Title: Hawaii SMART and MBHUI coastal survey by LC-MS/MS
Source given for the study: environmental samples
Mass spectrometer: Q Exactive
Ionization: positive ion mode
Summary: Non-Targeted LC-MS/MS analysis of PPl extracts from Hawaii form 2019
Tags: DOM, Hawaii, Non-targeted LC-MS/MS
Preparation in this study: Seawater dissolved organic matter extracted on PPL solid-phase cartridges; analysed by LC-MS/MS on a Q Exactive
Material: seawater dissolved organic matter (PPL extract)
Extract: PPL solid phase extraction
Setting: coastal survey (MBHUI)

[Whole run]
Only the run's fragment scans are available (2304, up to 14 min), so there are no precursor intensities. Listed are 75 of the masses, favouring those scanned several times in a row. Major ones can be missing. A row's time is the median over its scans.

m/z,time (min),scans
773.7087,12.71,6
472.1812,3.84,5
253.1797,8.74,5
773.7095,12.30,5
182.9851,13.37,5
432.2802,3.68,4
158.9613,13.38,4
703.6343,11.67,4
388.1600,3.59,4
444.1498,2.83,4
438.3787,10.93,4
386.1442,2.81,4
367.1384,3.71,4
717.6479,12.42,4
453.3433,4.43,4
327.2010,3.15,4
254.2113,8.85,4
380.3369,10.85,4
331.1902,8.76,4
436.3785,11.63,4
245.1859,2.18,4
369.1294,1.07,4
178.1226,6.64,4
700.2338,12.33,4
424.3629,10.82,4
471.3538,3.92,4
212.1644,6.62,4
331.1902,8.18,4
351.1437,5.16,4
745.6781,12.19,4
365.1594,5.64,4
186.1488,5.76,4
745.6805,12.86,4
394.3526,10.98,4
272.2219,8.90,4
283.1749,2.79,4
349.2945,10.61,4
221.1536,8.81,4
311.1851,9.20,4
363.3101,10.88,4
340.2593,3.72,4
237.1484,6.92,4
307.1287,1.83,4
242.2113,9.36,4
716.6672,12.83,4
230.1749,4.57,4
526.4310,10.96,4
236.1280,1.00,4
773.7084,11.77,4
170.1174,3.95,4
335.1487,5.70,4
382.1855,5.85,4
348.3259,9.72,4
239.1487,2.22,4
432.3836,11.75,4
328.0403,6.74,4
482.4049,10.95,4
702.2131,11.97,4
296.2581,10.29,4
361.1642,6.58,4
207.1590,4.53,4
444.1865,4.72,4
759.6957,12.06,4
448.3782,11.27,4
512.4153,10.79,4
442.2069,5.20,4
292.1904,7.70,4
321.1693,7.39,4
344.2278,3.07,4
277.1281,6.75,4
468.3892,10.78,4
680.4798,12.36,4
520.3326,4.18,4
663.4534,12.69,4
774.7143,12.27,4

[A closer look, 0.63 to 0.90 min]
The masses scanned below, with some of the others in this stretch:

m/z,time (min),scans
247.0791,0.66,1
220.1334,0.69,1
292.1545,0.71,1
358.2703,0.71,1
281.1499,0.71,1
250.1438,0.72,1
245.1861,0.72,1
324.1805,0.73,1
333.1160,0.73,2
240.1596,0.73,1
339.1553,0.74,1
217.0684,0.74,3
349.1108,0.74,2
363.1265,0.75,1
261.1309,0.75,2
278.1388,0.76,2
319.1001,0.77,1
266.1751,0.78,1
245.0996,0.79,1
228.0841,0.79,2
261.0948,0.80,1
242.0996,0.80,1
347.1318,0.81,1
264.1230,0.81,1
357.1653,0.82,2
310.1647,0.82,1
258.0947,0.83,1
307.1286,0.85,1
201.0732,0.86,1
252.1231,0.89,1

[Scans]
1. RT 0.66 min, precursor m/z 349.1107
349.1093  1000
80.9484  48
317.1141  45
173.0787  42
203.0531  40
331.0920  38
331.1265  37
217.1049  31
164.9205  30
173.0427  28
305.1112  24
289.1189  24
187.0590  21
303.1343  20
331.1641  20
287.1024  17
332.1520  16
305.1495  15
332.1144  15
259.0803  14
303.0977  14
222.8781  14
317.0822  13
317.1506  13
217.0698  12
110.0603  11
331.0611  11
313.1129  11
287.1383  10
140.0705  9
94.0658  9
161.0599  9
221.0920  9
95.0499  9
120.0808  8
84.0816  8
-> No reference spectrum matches. Formula: undetermined. Precursor loses C5H8O4 to 217.0698, C6H10O4 to 203.0531, C6H10O5 to 187.0590, C6H8O6 to 173.0787. Fragments with one fitting formula: 140.0705 C7H10NO2+, 120.0808 C8H10N+, 110.0603 C6H8NO+, 94.0658 C6H8N+. Possible markers: 120.0808 (phenylalanine immonium).

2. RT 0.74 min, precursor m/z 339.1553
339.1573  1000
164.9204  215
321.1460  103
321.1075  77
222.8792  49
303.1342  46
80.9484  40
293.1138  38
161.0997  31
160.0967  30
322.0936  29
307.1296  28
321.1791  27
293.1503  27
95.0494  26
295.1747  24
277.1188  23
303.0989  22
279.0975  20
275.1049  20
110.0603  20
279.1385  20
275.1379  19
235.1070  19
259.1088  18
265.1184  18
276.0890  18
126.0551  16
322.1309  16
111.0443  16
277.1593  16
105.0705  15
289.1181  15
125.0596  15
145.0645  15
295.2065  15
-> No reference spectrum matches. Formula: undetermined. Precursor loses H2O to 321.1460, CH4O to 307.1296, 2 H2O to 303.1342, C2H6O to 293.1138. Fragments with one fitting formula: 126.0551 C6H8NO2+, 125.0596 C7H9O2+, 111.0443 C6H7O2+, 110.0603 C6H8NO+, 105.0705 C8H9+, 95.0494 C6H7O+.

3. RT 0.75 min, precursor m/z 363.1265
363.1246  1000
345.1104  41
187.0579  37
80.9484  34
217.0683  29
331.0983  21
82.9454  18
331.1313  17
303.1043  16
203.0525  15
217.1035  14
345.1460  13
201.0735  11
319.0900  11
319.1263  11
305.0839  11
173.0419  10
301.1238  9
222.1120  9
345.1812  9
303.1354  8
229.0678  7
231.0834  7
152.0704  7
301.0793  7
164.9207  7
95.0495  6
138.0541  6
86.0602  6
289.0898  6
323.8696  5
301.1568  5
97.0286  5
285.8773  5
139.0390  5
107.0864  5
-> Likely calcium adduct ion: CaC13H27N2O5S+.

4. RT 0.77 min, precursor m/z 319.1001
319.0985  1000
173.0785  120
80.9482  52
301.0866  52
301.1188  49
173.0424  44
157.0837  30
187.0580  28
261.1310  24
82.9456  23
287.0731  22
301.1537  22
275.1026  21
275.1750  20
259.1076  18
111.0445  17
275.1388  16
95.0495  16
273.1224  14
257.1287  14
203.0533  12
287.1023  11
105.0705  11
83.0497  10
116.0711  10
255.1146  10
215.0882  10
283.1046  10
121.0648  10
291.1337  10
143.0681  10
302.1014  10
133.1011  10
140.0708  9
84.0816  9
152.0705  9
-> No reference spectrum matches. Formula: undetermined. Precursor loses C5H8O4 to 187.0580, C6H10O4 to 173.0424. Fragments with one fitting formula: 152.0705 C8H10NO2+, 140.0708 C7H10NO2+, 133.1011 C10H13+, 121.0648 C8H9O+, 116.0711 C5H10NO2+, 111.0445 C6H7O2+, 105.0705 C8H9+, 95.0495 C6H7O+, 83.0497 C5H7O+.

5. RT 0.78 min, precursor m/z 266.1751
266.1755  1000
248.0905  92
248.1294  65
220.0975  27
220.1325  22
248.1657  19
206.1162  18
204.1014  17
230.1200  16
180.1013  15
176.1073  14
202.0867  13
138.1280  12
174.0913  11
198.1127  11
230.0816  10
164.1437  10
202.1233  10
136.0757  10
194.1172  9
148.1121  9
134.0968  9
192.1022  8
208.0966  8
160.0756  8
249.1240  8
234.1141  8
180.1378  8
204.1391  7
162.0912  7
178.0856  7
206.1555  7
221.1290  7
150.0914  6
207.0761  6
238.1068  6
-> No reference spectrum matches. Formula: undetermined. Precursor loses H2O to 248.1657, C5H8 to 198.1127. Fragments with one fitting formula: 164.1437 C11H18N+, 150.0914 C9H12NO+, 148.1121 C10H14N+, 138.1280 C9H16N+, 136.0757 C8H10NO+, 134.0968 C9H12N+.

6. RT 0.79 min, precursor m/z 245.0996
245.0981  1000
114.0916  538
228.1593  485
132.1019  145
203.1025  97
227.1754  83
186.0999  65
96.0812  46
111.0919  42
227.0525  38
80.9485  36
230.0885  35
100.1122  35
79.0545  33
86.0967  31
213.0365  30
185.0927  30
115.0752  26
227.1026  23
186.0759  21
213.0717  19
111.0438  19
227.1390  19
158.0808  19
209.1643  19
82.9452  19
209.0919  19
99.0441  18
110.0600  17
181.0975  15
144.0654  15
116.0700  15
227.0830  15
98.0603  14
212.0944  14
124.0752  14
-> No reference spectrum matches. Formula: undetermined. Fragments with one fitting formula: 114.0916 C6H12NO+, 111.0919 C6H11N2+, 96.0812 C6H10N+, 86.0967 C5H12N+, 79.0545 C6H7+.

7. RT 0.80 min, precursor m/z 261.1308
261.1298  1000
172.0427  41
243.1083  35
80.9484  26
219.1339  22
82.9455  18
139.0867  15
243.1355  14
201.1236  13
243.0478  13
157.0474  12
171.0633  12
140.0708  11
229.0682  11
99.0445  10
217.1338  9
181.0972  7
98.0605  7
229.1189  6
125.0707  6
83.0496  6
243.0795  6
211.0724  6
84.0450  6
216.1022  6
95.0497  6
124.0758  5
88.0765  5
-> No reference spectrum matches. Formula: undetermined. Fragments with one fitting formula: 140.0708 C7H10NO2+, 139.0867 C7H11N2O+, 124.0758 C7H10NO+, 98.0605 C5H8NO+, 95.0497 C6H7O+, 83.0496 C5H7O+.

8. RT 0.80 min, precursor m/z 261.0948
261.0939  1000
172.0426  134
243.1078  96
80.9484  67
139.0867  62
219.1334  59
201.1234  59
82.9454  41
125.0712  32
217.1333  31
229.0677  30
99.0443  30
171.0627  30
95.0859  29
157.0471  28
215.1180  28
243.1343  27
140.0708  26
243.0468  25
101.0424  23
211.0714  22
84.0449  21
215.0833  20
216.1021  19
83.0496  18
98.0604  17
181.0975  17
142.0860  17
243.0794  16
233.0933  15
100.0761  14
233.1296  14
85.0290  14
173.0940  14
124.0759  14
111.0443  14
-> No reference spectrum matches. Formula: undetermined. Fragments with one fitting formula: 140.0708 C7H10NO2+, 139.0867 C7H11N2O+, 125.0712 C6H9N2O+, 124.0759 C7H10NO+, 111.0443 C6H7O2+, 100.0761 C5H10NO+, 99.0443 C5H7O2+, 98.0604 C5H8NO+, 95.0859 C7H11+, 85.0290 C4H5O2+, 84.0449 C4H6NO+, 83.0496 C5H7O+. Possible markers: 84.0449 (glutamate or glutamine fragment).

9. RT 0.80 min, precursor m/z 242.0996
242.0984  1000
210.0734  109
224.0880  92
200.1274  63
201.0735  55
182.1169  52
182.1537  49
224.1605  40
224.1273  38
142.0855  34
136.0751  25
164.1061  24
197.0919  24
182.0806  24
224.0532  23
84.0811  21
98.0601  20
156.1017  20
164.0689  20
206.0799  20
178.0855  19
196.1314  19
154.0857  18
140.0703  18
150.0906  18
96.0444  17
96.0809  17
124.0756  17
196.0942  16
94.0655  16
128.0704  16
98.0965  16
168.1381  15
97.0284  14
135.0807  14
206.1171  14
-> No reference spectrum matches. Formula: undetermined. Precursor loses CH4O to 210.0734, 2 H2O to 206.0799, CH2O2 to 196.0942. Fragments with one fitting formula: 98.0965 C6H12N+, 98.0601 C5H8NO+, 96.0809 C6H10N+, 84.0811 C5H10N+. Possible markers: 84.0811 (lysine or pipecolate immonium).

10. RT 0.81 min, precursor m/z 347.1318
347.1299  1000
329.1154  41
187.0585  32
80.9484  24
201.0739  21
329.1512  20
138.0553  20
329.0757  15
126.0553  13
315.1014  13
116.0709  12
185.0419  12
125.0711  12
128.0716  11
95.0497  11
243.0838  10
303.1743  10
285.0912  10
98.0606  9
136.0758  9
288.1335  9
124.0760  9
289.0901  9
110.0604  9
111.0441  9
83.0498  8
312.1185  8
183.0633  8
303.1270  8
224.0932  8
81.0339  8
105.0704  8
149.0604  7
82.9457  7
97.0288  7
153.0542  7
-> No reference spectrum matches. Formula: undetermined. Precursor loses C6H10O4 to 201.0739. Fragments with one fitting formula: 138.0553 C7H8NO2+, 136.0758 C8H10NO+, 126.0553 C6H8NO2+, 125.0711 C6H9N2O+, 124.0760 C7H10NO+, 116.0709 C5H10NO2+, 111.0441 C6H7O2+, 110.0604 C6H8NO+, 105.0704 C8H9+, 98.0606 C5H8NO+, 97.0288 C5H5O2+, 95.0497 C6H7O+, 83.0498 C5H7O+, 81.0339 C5H5O+. Possible markers: 136.0758 (tyrosine immonium).

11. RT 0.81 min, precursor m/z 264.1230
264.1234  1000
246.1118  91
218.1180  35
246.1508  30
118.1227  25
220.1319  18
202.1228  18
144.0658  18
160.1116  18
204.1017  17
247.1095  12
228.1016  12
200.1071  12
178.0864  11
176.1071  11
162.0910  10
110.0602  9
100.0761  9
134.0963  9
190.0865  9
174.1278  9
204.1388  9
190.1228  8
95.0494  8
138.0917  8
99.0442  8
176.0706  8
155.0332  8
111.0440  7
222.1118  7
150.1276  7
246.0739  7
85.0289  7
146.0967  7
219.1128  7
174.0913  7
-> The ion is C14H18NO4+.

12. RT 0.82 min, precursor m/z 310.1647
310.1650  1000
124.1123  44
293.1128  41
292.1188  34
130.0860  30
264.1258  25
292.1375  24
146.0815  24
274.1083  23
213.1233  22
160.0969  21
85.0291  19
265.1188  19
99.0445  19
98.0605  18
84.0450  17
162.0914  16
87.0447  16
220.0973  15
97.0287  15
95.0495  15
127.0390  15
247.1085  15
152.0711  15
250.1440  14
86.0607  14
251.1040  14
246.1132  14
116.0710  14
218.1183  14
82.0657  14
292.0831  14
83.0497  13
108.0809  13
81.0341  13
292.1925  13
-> Tentative composition C16H24NO5+.
Annotated peaks:
- 81.0341 C5H5O+
- 82.0657 C5H8N+
- 83.0497 C5H7O+
- 84.0450 C4H6NO+
- 85.0291 C4H5O2+
- 86.0607 C4H8NO+
- 87.0447 C4H7O2+
- 95.0495 C6H7O+
- 97.0287 C5H5O2+
- 98.0605 C5H8NO+
- 99.0445 C5H7O2+
- 108.0809 C7H10N+
- 116.0710 C5H10NO2+
- 124.1123 C8H14N+
- 127.0390 C6H7O3+
- 130.0860 C6H12NO2+
- 146.0815 C6H12NO3+
- 152.0711 C8H10NO2+
- 160.0969 C7H14NO3+
- 162.0914 C10H12NO+
- 218.1183 C13H16NO2+
- 220.0973 C12H14NO3+
- 246.1132 C14H16NO3+
- 250.1440 C14H20NO3+
- 310.1650 C16H24NO5+ precursor

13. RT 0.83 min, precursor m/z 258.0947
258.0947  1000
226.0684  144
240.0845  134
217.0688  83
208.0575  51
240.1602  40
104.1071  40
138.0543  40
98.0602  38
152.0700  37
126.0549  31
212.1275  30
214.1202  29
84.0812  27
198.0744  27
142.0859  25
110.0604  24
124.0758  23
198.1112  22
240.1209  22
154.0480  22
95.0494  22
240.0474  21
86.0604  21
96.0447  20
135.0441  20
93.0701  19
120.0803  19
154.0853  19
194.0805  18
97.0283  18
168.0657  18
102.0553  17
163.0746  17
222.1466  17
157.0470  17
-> Tentative composition C9H17NNaO6+.
Possible structures for C9H17NO6 [M+Na]+ (probability):
- Methyl 2-acetamido-2-deoxy-glucopyranoside, COC1OC(CO)C(O)C(O)C1NC(C)=O, p=0.19
- COC1C(O)C(CO)OC(O)C1NC(C)=O, p=0.08
- other, p=0.73
Annotated peaks:
- 84.0812 C5H10N+
- 86.0604 C4H8NO+
- 93.0701 C7H9+
- 95.0494 C6H7O+
- 96.0447 C5H6NO+
- 97.0283 C5H5O2+
- 98.0602 C5H8NO+
- 102.0553 C4H8NO2+
- 104.1071 C5H14NO+
- 110.0604 C6H8NO+
- 120.0803 C8H10N+
- 124.0758 C7H10NO+
- 126.0549 C6H8NO2+
- 135.0441 C8H7O2+
- 142.0859 C7H12NO2+
- 154.0480 C5H9NNaO3+
- 157.0470 C5H10NaO4+
- 168.0657 C8H10NO3+
- 198.0744 C7H13NNaO4+
- 217.0688 C7H14NaO6+
- 226.0684 C8H13NNaO5+
- 240.0845 C9H15NNaO5+
- 258.0947 C9H17NNaO6+ precursor

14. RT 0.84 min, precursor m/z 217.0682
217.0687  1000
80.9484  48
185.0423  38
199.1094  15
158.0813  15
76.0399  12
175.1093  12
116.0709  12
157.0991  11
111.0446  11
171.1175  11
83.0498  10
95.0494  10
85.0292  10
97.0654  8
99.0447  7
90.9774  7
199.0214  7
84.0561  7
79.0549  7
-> Tentative composition C7H14NaO6+. This scan alone may not settle the call.

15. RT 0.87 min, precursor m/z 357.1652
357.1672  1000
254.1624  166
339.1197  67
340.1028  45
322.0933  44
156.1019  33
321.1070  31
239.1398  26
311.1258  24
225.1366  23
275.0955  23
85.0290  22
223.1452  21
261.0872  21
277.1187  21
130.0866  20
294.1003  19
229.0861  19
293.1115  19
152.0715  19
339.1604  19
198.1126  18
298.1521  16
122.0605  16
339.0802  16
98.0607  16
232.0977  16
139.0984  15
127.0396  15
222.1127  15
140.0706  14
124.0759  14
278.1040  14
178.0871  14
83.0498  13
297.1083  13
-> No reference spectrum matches. Formula: undetermined. Fragments with one fitting formula: 156.1019 C8H14NO2+, 152.0715 C8H10NO2+, 140.0706 C7H10NO2+, 139.0984 C6H11N4+, 130.0866 C6H12NO2+, 127.0396 C6H7O3+, 124.0759 C7H10NO+, 122.0605 C7H8NO+, 98.0607 C5H8NO+, 85.0290 C4H5O2+, 83.0498 C5H7O+.

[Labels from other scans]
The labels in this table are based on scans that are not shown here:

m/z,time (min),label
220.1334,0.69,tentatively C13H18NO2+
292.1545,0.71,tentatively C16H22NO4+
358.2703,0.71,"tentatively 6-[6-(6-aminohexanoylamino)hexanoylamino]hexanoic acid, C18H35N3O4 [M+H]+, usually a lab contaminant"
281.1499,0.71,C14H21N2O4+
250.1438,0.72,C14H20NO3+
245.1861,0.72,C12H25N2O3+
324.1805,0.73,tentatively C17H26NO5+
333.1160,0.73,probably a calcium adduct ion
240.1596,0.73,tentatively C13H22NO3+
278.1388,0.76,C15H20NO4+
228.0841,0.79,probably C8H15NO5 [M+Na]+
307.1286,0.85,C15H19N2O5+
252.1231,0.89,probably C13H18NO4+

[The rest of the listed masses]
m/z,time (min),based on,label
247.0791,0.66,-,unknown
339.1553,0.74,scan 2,unknown
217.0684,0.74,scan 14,tentatively C7H14NaO6+
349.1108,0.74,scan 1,unknown
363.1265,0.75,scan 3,probably a calcium adduct ion
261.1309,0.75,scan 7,unknown
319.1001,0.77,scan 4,unknown
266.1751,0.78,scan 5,unknown
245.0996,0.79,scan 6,unknown
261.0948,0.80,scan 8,unknown
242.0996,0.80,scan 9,unknown
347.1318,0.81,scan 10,unknown
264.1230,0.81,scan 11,probably C14H18NO4+
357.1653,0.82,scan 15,unknown
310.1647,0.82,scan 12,tentatively C16H24NO5+
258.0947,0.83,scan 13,tentatively C9H17NNaO6+
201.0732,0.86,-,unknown